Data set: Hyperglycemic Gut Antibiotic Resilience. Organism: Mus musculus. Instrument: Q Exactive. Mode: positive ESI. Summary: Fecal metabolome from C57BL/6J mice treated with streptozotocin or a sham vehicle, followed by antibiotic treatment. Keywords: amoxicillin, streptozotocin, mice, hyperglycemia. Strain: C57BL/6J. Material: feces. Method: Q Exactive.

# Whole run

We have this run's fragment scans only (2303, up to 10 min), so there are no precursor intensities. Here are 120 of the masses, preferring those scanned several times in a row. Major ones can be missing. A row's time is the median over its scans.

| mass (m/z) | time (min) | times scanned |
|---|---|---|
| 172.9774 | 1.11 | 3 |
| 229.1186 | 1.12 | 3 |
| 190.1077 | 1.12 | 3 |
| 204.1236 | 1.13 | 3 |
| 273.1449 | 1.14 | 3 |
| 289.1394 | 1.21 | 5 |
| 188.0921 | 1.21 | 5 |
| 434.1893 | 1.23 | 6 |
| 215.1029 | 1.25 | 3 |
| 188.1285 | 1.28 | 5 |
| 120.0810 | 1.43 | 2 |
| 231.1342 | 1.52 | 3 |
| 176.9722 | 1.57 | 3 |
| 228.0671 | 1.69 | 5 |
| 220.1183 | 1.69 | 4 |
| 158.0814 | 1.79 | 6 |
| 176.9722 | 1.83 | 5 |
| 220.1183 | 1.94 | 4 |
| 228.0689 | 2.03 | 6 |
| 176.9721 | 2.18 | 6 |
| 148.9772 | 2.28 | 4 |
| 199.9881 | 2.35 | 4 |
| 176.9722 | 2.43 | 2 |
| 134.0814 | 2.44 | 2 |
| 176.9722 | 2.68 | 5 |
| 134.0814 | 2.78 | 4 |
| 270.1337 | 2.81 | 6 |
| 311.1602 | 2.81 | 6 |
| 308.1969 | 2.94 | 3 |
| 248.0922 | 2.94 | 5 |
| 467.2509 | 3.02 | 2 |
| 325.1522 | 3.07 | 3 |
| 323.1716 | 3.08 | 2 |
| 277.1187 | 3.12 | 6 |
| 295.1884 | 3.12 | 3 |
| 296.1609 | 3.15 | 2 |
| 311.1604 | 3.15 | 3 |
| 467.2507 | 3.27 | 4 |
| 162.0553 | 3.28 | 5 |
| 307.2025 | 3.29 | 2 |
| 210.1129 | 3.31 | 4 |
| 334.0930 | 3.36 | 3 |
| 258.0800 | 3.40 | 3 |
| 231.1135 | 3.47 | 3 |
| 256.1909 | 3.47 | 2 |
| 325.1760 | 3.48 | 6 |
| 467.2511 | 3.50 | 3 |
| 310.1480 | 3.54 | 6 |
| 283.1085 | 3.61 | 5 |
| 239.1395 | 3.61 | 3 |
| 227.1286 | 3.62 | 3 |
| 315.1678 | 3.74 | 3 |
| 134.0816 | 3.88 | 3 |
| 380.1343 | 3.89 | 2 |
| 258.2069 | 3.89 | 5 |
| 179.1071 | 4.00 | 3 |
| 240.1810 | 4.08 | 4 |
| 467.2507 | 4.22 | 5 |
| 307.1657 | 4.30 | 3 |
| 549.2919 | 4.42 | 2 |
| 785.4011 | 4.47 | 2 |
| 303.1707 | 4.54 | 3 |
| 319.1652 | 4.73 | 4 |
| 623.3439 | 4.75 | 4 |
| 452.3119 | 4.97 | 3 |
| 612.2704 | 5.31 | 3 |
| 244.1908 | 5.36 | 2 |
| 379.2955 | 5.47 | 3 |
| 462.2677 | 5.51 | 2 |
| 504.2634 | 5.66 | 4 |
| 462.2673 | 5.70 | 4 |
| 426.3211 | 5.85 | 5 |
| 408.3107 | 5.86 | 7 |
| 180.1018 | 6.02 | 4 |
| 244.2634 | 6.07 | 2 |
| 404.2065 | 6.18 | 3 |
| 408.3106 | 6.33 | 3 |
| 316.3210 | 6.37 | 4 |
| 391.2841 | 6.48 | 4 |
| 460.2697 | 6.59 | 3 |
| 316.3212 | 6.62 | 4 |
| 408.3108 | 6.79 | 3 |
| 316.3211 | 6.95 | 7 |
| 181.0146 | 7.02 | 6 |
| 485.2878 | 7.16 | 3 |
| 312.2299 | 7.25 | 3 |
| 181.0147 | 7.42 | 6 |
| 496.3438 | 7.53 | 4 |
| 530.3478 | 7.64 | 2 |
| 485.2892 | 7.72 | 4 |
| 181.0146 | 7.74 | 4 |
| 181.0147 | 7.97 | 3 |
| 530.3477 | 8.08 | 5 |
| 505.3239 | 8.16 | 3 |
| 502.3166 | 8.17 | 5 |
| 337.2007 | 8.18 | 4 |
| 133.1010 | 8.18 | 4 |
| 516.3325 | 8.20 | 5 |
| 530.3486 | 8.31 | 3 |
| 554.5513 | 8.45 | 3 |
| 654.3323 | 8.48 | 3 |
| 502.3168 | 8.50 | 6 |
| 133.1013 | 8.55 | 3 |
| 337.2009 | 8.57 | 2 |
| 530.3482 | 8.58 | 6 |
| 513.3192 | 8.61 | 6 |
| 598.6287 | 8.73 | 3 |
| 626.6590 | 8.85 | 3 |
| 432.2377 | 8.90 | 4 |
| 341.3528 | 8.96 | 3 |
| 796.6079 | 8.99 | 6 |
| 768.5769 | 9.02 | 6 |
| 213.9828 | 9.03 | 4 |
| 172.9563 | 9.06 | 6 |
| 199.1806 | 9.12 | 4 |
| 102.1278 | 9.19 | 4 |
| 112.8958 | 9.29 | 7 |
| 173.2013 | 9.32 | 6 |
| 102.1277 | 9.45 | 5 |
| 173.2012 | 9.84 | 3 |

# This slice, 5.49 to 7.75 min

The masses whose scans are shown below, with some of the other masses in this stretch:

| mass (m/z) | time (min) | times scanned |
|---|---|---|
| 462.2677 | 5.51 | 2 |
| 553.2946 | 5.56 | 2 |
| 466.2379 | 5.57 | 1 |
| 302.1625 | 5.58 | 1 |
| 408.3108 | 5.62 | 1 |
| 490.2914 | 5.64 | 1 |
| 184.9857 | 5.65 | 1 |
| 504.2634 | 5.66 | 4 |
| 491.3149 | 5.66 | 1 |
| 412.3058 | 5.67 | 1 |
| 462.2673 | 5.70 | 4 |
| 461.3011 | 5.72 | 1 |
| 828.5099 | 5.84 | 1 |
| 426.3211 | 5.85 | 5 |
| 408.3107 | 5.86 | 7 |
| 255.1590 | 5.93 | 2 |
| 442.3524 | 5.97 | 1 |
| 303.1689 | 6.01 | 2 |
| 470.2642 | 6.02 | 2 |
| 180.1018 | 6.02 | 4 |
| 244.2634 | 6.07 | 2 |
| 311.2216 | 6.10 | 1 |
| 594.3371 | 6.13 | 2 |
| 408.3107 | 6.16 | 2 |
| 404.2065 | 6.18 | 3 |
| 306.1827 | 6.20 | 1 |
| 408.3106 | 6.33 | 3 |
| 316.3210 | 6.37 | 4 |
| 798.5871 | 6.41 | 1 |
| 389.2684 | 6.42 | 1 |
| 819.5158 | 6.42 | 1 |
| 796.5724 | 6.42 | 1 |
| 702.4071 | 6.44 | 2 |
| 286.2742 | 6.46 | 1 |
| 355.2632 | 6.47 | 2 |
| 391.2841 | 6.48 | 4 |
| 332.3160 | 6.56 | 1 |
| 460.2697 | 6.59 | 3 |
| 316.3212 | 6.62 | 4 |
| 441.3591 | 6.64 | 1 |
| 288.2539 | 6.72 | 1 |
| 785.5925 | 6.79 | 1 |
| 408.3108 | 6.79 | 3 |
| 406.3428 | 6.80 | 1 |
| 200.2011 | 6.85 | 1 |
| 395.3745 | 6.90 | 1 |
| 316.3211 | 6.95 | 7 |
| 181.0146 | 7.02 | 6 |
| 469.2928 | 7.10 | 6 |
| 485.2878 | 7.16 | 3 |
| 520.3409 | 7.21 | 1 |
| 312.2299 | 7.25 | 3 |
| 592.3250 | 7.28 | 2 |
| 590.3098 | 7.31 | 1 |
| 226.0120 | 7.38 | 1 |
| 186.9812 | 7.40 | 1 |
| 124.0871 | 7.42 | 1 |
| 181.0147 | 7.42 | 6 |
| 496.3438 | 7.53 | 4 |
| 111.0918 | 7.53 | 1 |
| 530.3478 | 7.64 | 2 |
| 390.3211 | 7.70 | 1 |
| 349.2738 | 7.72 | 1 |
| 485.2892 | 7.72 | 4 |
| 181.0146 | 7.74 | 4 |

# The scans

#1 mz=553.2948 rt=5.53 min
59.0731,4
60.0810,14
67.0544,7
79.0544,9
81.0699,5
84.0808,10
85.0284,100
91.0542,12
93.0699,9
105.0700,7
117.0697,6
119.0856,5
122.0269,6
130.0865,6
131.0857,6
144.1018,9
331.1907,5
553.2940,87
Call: Tentative composition C26H46N2NaO7S+. This ion alone may not settle the call. Estimated probability 0.54.
Fragment ions:
60.0810 = C3H10N+
67.0544 = C5H7+
79.0544 = C6H7+
81.0699 = C6H9+
84.0808 = C5H10N+
85.0284 = C4H5O2+
91.0542 = C7H7+
93.0699 = C7H9+
105.0700 = C8H9+
117.0697 = C9H9+
119.0856 = C9H11+
122.0269 = C3H8NO2S+
130.0865 = C6H12NO2+
131.0857 = C10H11+
144.1018 = C7H14NO2+
331.1907 = C15H32NaO4S+
553.2940 = C26H46N2NaO7S+ (precursor)

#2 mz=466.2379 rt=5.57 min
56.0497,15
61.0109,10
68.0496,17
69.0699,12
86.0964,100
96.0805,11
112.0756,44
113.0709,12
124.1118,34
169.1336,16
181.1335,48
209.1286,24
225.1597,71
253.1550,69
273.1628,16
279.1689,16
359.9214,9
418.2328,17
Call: Losses from the precursor: CH4S to 418.2328. By mass alone: 169.1336 C9H17N2O+, 124.1118 C8H14N+, 113.0709 C5H9N2O+, 96.0805 C6H10N+, 86.0964 C5H12N+, 69.0699 C5H9+, 68.0496 C4H6N+, 56.0497 C3H6N+. Often a marker: 86.0964 (leucine or isoleucine immonium); isomers are possible. Ranked ion formulas (unconfirmed): C23H36N3O5S+ 0.16. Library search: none.

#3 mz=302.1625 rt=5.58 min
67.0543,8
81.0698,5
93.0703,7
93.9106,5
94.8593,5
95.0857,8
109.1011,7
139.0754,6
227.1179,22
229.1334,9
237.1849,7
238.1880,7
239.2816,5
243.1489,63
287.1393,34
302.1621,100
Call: By mass alone: 109.1011 C8H13+, 95.0857 C7H11+, 93.0703 C7H9+, 81.0698 C6H9+, 67.0543 C5H7+. No confident formula. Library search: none.

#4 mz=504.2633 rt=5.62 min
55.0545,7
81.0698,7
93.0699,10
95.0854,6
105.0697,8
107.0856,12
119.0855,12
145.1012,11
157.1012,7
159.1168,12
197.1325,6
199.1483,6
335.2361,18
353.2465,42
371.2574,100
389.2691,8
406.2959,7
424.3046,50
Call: The ion is C24H42NO8S+.

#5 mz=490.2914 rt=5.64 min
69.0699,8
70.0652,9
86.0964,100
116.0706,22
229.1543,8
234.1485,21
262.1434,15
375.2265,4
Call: C26H40N3O6+; most likely C26H39N3O6 as [M+H]+. No structure assigned. Estimated probability 0.86. Class: Carboxylic acids and derivatives.
Fragment ions:
69.0699 = C5H9+
70.0652 = C4H8N+
86.0964 = C5H12N+
116.0706 = C5H10NO2+
229.1543 = C11H21N2O3+
234.1485 = C14H20NO2+
262.1434 = C15H20NO3+
375.2265 = C21H31N2O4+ (C5H9NO2 lost)

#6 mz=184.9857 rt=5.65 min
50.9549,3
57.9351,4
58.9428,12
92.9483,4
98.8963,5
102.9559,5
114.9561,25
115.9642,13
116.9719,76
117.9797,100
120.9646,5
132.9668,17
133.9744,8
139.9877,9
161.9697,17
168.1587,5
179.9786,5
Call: Reads as inorganic or metal-containing ion. Estimated probability 0.80.

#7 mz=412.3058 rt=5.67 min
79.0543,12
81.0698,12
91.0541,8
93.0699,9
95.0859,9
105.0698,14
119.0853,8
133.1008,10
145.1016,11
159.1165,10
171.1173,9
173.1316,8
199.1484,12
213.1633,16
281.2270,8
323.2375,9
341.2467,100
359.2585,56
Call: [M+NH4]+ of C23H38O5; best candidate, uncertain: Norcholic acid, CC(CC(=O)O)C1CCC2C3C(O)CC4CC(O)CCC4(C)C3CC(O)C12C. Estimated probability 0.51. Class: Steroids and steroid derivatives.
Fragment ions:
79.0543 = C6H7+
81.0698 = C6H9+
91.0541 = C7H7+
93.0699 = C7H9+
95.0859 = C7H11+
105.0698 = C8H9+
119.0853 = C9H11+
133.1008 = C10H13+
145.1016 = C11H13+
159.1165 = C12H15+
171.1173 = C13H15+
173.1316 = C13H17+
199.1484 = C15H19+
213.1633 = C16H21+
281.2270 = C21H29+
323.2375 = C23H31O+
341.2467 = C23H33O2+
359.2585 = C23H35O3+ (2 H2O + NH3 lost)
Structure candidates for C23H38O5 [M+NH4]+, most likely first:
Norcholic acid, CC(CC(=O)O)C1CCC2C3C(O)CC4CC(O)CCC4(C)C3CC(O)C12C (0.51)
CC(CCC(=O)O)C1CCC2C1C(O)CC1C2C(O)CC2CC(O)CCC21C (0.08)
CC(CCC(=O)O)C1CCC2C3C(O)CC4CC(O)CCC4C3CC(O)C12C (0.05)
Noravicholic acid, CC(CC(=O)O)C1C(O)CC2C3C(O)CC4CC(O)CCC4(C)C3CCC21C (0.04)
CC(CCC(=O)O)C1C(O)CC2C1CCC1C2C(O)CC2CC(O)CCC21C (0.04)
not listed (0.28)

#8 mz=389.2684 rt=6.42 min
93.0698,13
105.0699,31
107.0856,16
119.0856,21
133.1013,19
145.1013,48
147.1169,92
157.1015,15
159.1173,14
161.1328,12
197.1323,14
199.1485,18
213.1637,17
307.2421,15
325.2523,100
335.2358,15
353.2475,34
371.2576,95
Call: The ion is C24H37O4+. Estimated probability 1.00. Class: Steroids and steroid derivatives.
Fragment ions:
93.0698 = C7H9+
105.0699 = C8H9+
107.0856 = C8H11+
119.0856 = C9H11+
133.1013 = C10H13+
145.1013 = C11H13+
147.1169 = C11H15+
157.1015 = C12H13+
159.1173 = C12H15+
161.1328 = C12H17+
197.1323 = C15H17+ (C9H20O4 lost)
199.1485 = C15H19+ (C9H18O4 lost)
213.1637 = C16H21+ (C8H16O4 lost)
307.2421 = C23H31+
325.2523 = C23H33O+ (CH2O2 + H2O lost)
335.2358 = C24H31O+ (3 H2O lost)
353.2475 = C24H33O2+ (2 H2O lost)
371.2576 = C24H35O3+ (H2O lost)

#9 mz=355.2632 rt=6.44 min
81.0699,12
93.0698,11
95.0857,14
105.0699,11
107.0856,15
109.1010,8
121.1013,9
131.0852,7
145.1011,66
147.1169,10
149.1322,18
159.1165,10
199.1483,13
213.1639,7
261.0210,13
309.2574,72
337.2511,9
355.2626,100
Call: The ion is C24H35O2+. Estimated probability 1.00. Class: Steroids and steroid derivatives. May be an in-source fragment.
Fragment ions:
81.0699 = C6H9+
93.0698 = C7H9+
95.0857 = C7H11+
105.0699 = C8H9+
107.0856 = C8H11+
109.1010 = C8H13+
121.1013 = C9H13+
131.0852 = C10H11+
145.1011 = C11H13+
147.1169 = C11H15+
149.1322 = C11H17+
159.1165 = C12H15+ (C12H20O2 lost)
199.1483 = C15H19+ (C9H16O2 lost)
213.1639 = C16H21+ (C8H14O2 lost)
309.2574 = C23H33+ (CH2O2 lost)
337.2511 = C24H33O+ (H2O lost)
355.2626 = C24H35O2+ (precursor)

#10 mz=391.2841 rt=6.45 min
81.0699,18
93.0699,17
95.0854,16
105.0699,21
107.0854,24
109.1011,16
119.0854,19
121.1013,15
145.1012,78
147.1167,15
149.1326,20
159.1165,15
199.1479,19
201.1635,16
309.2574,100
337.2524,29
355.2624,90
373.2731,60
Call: Level 2: 12-Ketolithocholic acid | C24H38O4 | [M+H]+ | CC(CCC(=O)O)C1CCC2C3CCC4CC(O)CCC4(C)C3CC(=O)C12C. Class: Steroids and steroid derivatives.
Fragment ions:
81.0699 = C6H9+
93.0699 = C7H9+
95.0854 = C7H11+
105.0699 = C8H9+
107.0854 = C8H11+
109.1011 = C8H13+
119.0854 = C9H11+
121.1013 = C9H13+
145.1012 = C11H13+
147.1167 = C11H15+
149.1326 = C11H17+
159.1165 = C12H15+
199.1479 = C15H19+ (C9H20O4 lost)
201.1635 = C15H21+ (C9H18O4 lost)
309.2574 = C23H33+
337.2524 = C24H33O+ (3 H2O lost)
355.2624 = C24H35O2+ (2 H2O lost)
373.2731 = C24H37O3+ (H2O lost)

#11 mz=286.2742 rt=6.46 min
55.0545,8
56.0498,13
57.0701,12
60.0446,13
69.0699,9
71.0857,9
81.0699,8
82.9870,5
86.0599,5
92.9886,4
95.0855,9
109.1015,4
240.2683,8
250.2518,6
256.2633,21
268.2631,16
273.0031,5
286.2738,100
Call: The ion is C17H36NO2+. Estimated probability 1.00. Class: Organooxygen compounds.
Fragment ions:
55.0545 = C4H7+
56.0498 = C3H6N+
57.0701 = C4H9+
60.0446 = C2H6NO+
69.0699 = C5H9+
71.0857 = C5H11+
81.0699 = C6H9+
86.0599 = C4H8NO+
95.0855 = C7H11+
109.1015 = C8H13+
240.2683 = C16H34N+ (CH2O2 lost)
250.2518 = C17H32N+ (2 H2O lost)
256.2633 = C16H34NO+ (CH2O lost)
268.2631 = C17H34NO+ (H2O lost)
286.2738 = C17H36NO2+ (precursor)

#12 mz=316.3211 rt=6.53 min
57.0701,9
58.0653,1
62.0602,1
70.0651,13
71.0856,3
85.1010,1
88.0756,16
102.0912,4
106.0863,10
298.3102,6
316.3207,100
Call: The ion is C19H42NO2+. Estimated probability 1.00.
Fragment ions:
57.0701 = C4H9+
71.0856 = C5H11+
85.1010 = C6H13+
298.3102 = C19H40NO+ (H2O lost)
316.3207 = C19H42NO2+ (precursor)

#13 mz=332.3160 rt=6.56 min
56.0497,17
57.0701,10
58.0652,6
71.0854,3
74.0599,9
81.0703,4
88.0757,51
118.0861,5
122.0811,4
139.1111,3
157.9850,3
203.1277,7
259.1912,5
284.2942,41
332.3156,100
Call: The ion is C19H42NO3+. Estimated probability 0.97. Class: Organonitrogen compounds.
Fragment ions:
56.0497 = C3H6N+
57.0701 = C4H9+
58.0652 = C3H8N+
71.0854 = C5H11+
74.0599 = C3H8NO+
81.0703 = C6H9+
88.0757 = C4H10NO+
118.0861 = C5H12NO2+
122.0811 = C4H12NO3+
139.1111 = C9H15O+
284.2942 = C18H38NO+ (CH4O2 lost)
332.3156 = C19H42NO3+ (precursor)
Structure candidates for C19H42NO3 [M]+, most likely first:
CCCCCCCCCCCCCCC[N+](O)(CCO)CCO (in silico) (0.14)
not listed (0.86)

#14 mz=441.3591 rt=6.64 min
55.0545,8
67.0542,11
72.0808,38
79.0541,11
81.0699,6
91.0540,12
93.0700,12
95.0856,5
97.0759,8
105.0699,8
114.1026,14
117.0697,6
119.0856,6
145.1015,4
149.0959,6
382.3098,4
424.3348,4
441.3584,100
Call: C27H45N4O+; most likely C27H44N4O as [M+H]+. No structure assigned. Estimated probability 0.89.
Fragment ions:
55.0545 = C4H7+
67.0542 = C5H7+
72.0808 = C4H10N+
79.0541 = C6H7+
81.0699 = C6H9+
91.0540 = C7H7+
93.0700 = C7H9+
95.0856 = C7H11+
97.0759 = C5H9N2+
105.0699 = C8H9+
114.1026 = C5H12N3+
117.0697 = C9H9+
119.0856 = C9H11+
145.1015 = C11H13+
149.0959 = C10H13O+
382.3098 = C26H40NO+ (CH5N3 lost)
441.3584 = C27H45N4O+ (precursor)

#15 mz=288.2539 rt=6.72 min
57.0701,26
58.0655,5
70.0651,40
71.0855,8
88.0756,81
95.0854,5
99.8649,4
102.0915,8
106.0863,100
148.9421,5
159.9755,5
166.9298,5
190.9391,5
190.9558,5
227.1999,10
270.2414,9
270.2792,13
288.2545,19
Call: Lauryl diethanolamide, C16H33NO3, [M+H]+, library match (level 2). SMILES CCCCCCCCCCCC(=O)N(CCO)CCO Branching and double-bond position are not determined by this spectrum. Compound class: Lipids and lipid-like molecules > Fatty Acyls.
Fragment ions:
57.0701 = C4H9+
70.0651 = C4H8N+
71.0855 = C5H11+
88.0756 = C4H10NO+
95.0854 = C7H11+
106.0863 = C4H12NO2+ (C12H22O lost)
227.1999 = C14H27O2+ (C2H7NO lost)
270.2414 = C16H32NO2+ (H2O lost)
288.2545 = C16H34NO3+ (precursor)

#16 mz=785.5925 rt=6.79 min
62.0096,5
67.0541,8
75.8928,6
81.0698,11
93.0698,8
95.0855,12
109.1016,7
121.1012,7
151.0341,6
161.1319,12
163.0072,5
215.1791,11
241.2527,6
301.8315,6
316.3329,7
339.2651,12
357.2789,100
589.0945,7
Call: The ion is C48H81O8+. Estimated probability 0.99.
Fragment ions:
67.0541 = C5H7+
81.0698 = C6H9+
93.0698 = C7H9+
95.0855 = C7H11+
109.1016 = C8H13+
121.1012 = C9H13+
161.1319 = C12H17+
215.1791 = C16H23+
241.2527 = C16H33O+
357.2789 = C24H37O2+

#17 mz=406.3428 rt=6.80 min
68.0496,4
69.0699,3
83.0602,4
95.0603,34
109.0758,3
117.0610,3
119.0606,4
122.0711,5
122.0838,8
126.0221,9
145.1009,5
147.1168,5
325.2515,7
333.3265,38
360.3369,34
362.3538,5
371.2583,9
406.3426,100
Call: C24H44N3O2+; most likely C24H43N3O2 as [M+H]+. No structure assigned. Estimated probability 0.92. Class: Carboxylic acids and derivatives.
Fragment ions:
68.0496 = C4H6N+
69.0699 = C5H9+
83.0602 = C4H7N2+
95.0603 = C5H7N2+
109.0758 = C6H9N2+
119.0606 = C7H7N2+
122.0711 = C6H8N3+
122.0838 = C7H10N2+•
145.1009 = C11H13+
147.1168 = C11H15+
333.3265 = C22H41N2+ (C2H3NO2 lost)
360.3369 = C23H42N3+ (CH2O2 lost)
362.3538 = C23H44N3+ (CO2 lost)
406.3426 = C24H44N3O2+ (precursor)
Structure candidates for C24H43N3O2 [M+H]+, most likely first:
CCCCCCCCCCCCCCCCCC1NC(C(=O)O)Cc2[nH]cnc21 (in silico) (0.17)
not listed (0.83)

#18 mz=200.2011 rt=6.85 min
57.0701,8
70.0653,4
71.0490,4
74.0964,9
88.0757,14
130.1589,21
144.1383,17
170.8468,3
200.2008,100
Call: C12H26NO+; most likely C12H25NO as [M+H]+. No structure assigned. Estimated probability 0.99.
Fragment ions:
57.0701 = C4H9+ (C8H17NO lost)
70.0653 = C4H8N+ (C8H18O lost)
71.0490 = C4H7O+ (C8H19N lost)
74.0964 = C4H12N+ (C8H14O lost)
88.0757 = C4H10NO+ (C8H16 lost)
130.1589 = C8H20N+ (C4H6O lost)
144.1383 = C8H18NO+ (C4H8 lost)
200.2008 = C12H26NO+ (precursor)
Structure candidates for C12H25NO [M+H]+, most likely first:
N,N-dibutylbutanamide, CCCCN(CCCC)C(=O)CCC (0.47)
not listed (0.53)

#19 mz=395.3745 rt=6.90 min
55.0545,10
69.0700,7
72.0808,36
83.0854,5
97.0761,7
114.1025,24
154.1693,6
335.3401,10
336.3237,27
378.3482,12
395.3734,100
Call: C23H47N4O+; most likely C23H46N4O as [M+H]+. No structure assigned. Estimated probability 0.96. Class: Fatty Acyls.
Fragment ions:
55.0545 = C4H7+
69.0700 = C5H9+
72.0808 = C4H10N+
83.0854 = C6H11+
97.0761 = C5H9N2+
114.1025 = C5H12N3+
335.3401 = C22H43N2+ (CH4N2O lost)
378.3482 = C23H44N3O+ (NH3 lost)
395.3734 = C23H47N4O+ (precursor)

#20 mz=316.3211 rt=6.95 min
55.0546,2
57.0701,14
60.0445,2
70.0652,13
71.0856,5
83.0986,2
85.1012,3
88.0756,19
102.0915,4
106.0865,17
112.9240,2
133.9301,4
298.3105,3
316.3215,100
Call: The ion is C19H42NO2+. Estimated probability 1.00.
Fragment ions:
55.0546 = C4H7+
57.0701 = C4H9+
71.0856 = C5H11+
85.1012 = C6H13+
298.3105 = C19H40NO+ (H2O lost)
316.3215 = C19H42NO2+ (precursor)

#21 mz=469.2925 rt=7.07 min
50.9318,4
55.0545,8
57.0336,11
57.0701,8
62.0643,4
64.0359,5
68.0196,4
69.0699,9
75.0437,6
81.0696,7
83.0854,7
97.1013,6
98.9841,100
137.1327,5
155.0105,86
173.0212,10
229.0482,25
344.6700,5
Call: [M+H]+ of LPG O-16:1, C22H45O8P. Estimated probability 0.92.
Fragment ions:
55.0545 = C4H7+
57.0336 = C3H5O+
57.0701 = C4H9+
69.0699 = C5H9+
75.0437 = C3H7O2+
81.0696 = C6H9+
83.0854 = C6H11+
97.1013 = C7H13+
98.9841 = H4O4P+
137.1327 = C10H17+
155.0105 = C3H8O5P+
173.0212 = C3H10O6P+

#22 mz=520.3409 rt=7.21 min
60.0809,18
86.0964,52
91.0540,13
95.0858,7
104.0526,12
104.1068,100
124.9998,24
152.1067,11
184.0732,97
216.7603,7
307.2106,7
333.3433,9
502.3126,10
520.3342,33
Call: lysophosphatidylcholine; LPC 18:2; C26H50NO7P; [M+H]+. The chain is known only by its carbons and double bonds.
Fragment ions:
60.0809 = C3H10N+
86.0964 = C5H12N+
91.0540 = C7H7+
95.0858 = C7H11+
104.1068 = C5H14NO+
124.9998 = C2H6O4P+
152.1067 = C9H14NO+
184.0732 = C5H15NO4P+
520.3342 = C26H51NO7P+ (precursor)

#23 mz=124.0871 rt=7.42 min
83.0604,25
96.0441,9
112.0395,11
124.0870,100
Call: The ion is C6H10N3+. Estimated probability 0.99.
Fragment ions:
83.0604 = C4H7N2+ (C2H3N lost)
124.0870 = C6H10N3+ (precursor)

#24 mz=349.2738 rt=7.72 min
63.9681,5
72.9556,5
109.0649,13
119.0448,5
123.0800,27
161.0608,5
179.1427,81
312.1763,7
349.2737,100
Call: C22H37O3+; most likely C22H36O3 as [M+H]+. No structure assigned. Estimated probability 0.92.
Fragment ions:
109.0649 = C7H9O+
123.0800 = C8H11O+
179.1427 = C12H19O+ (C10H18O2 lost)
349.2737 = C22H37O3+ (precursor)
Structure candidates for C22H36O3 [M+H]+, most likely first:
12,15-Epoxy-13,14-dimethyleicosa-10,12,14-trienoic acid, CCCCCc1oc(C=CCCCCCCCCC(=O)O)c(C)c1C (0.50)
10-(4-octylfuran-3-yl)dec-8-enoic acid, CCCCCCCCc1cocc1CC=CCCCCCCC(=O)O (0.04)
not listed (0.46)

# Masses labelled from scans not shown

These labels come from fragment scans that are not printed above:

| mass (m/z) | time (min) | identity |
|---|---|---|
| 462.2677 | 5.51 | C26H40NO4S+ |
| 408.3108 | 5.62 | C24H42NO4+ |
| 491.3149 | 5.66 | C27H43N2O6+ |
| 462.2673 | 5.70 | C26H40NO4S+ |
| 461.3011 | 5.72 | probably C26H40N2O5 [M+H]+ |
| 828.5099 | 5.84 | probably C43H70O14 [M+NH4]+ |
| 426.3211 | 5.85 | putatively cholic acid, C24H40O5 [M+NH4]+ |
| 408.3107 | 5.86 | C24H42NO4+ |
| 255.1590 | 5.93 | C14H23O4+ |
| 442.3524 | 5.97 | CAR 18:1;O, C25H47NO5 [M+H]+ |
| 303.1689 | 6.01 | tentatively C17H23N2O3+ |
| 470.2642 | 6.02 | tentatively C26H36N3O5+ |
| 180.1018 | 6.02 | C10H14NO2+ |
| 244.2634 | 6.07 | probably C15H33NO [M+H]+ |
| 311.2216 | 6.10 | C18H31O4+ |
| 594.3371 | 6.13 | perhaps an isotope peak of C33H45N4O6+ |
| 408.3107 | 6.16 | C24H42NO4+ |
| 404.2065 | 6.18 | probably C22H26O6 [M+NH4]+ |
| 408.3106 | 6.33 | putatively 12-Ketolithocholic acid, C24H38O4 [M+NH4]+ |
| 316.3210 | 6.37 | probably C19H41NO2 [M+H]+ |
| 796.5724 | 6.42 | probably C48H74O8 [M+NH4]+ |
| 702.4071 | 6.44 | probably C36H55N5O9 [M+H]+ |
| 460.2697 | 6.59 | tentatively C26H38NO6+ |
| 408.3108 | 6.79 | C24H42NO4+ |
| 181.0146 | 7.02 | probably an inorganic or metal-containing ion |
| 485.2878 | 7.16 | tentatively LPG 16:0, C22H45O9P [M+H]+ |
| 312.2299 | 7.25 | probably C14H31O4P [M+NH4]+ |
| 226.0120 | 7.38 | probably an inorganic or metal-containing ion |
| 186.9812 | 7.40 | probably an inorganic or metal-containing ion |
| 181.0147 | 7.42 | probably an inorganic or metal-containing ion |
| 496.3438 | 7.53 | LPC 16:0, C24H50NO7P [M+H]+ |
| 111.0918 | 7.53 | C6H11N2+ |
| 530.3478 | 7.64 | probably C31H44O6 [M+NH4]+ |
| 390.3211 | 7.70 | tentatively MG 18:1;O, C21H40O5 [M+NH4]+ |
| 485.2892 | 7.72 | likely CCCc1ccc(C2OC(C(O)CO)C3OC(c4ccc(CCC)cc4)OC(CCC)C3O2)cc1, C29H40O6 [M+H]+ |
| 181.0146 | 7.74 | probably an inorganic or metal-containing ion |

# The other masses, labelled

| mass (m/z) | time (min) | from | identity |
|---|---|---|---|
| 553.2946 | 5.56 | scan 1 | tentatively C26H46N2NaO7S+ |
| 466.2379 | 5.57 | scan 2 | unlabelled |
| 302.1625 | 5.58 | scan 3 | unlabelled |
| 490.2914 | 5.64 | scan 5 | probably C26H39N3O6 [M+H]+ |
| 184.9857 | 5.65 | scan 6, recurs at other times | probably an inorganic or metal-containing ion (perhaps background, or a peak's tail) |
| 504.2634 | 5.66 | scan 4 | probably C24H42NO8S+ |
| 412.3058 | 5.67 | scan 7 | tentatively Norcholic acid, C23H38O5 [M+NH4]+ |
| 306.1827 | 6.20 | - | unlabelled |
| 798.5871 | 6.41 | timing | probably [2M+NH4]+ of the molecule that gives 391.2841 (putatively 12-Ketolithocholic acid) |
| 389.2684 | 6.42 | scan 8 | C24H37O4+ |
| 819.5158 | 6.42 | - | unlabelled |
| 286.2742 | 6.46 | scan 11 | C17H36NO2+ |
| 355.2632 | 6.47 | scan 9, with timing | probably [M+H-2H2O]+ of the molecule that gives 391.2841 (putatively 12-Ketolithocholic acid) |
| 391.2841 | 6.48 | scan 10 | putatively 12-Ketolithocholic acid, C24H38O4 [M+H]+ |
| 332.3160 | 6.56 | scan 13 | C19H42NO3+ |
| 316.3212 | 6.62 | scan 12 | C19H42NO2+ |
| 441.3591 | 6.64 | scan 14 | probably C27H44N4O [M+H]+ |
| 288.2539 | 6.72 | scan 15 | putatively Lauryl diethanolamide or an isomer, C16H33NO3 [M+H]+, usually a lab contaminant |
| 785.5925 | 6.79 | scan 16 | C48H81O8+ |
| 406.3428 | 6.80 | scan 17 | probably C24H43N3O2 [M+H]+ |
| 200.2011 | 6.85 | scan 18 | probably C12H25NO [M+H]+ |
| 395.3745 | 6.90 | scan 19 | probably C23H46N4O [M+H]+ |
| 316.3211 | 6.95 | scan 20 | C19H42NO2+ |
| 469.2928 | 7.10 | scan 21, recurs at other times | LPG O-16:1, C22H45O8P [M+H]+ (perhaps background, or a peak's tail) |
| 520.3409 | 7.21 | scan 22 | LPC 18:2, C26H50NO7P [M+H]+ |
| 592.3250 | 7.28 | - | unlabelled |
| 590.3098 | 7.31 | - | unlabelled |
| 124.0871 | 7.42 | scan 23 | C6H10N3+ |
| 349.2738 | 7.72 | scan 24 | probably C22H36O3 [M+H]+ |

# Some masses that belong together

- At 6.48 min, 3 masses probably come from one molecule, putatively 12-Ketolithocholic acid (C24H38O4): 391.2841 [M+H]+, 355.2632 [M+H-2H2O]+ and 798.5871 [2M+NH4]+.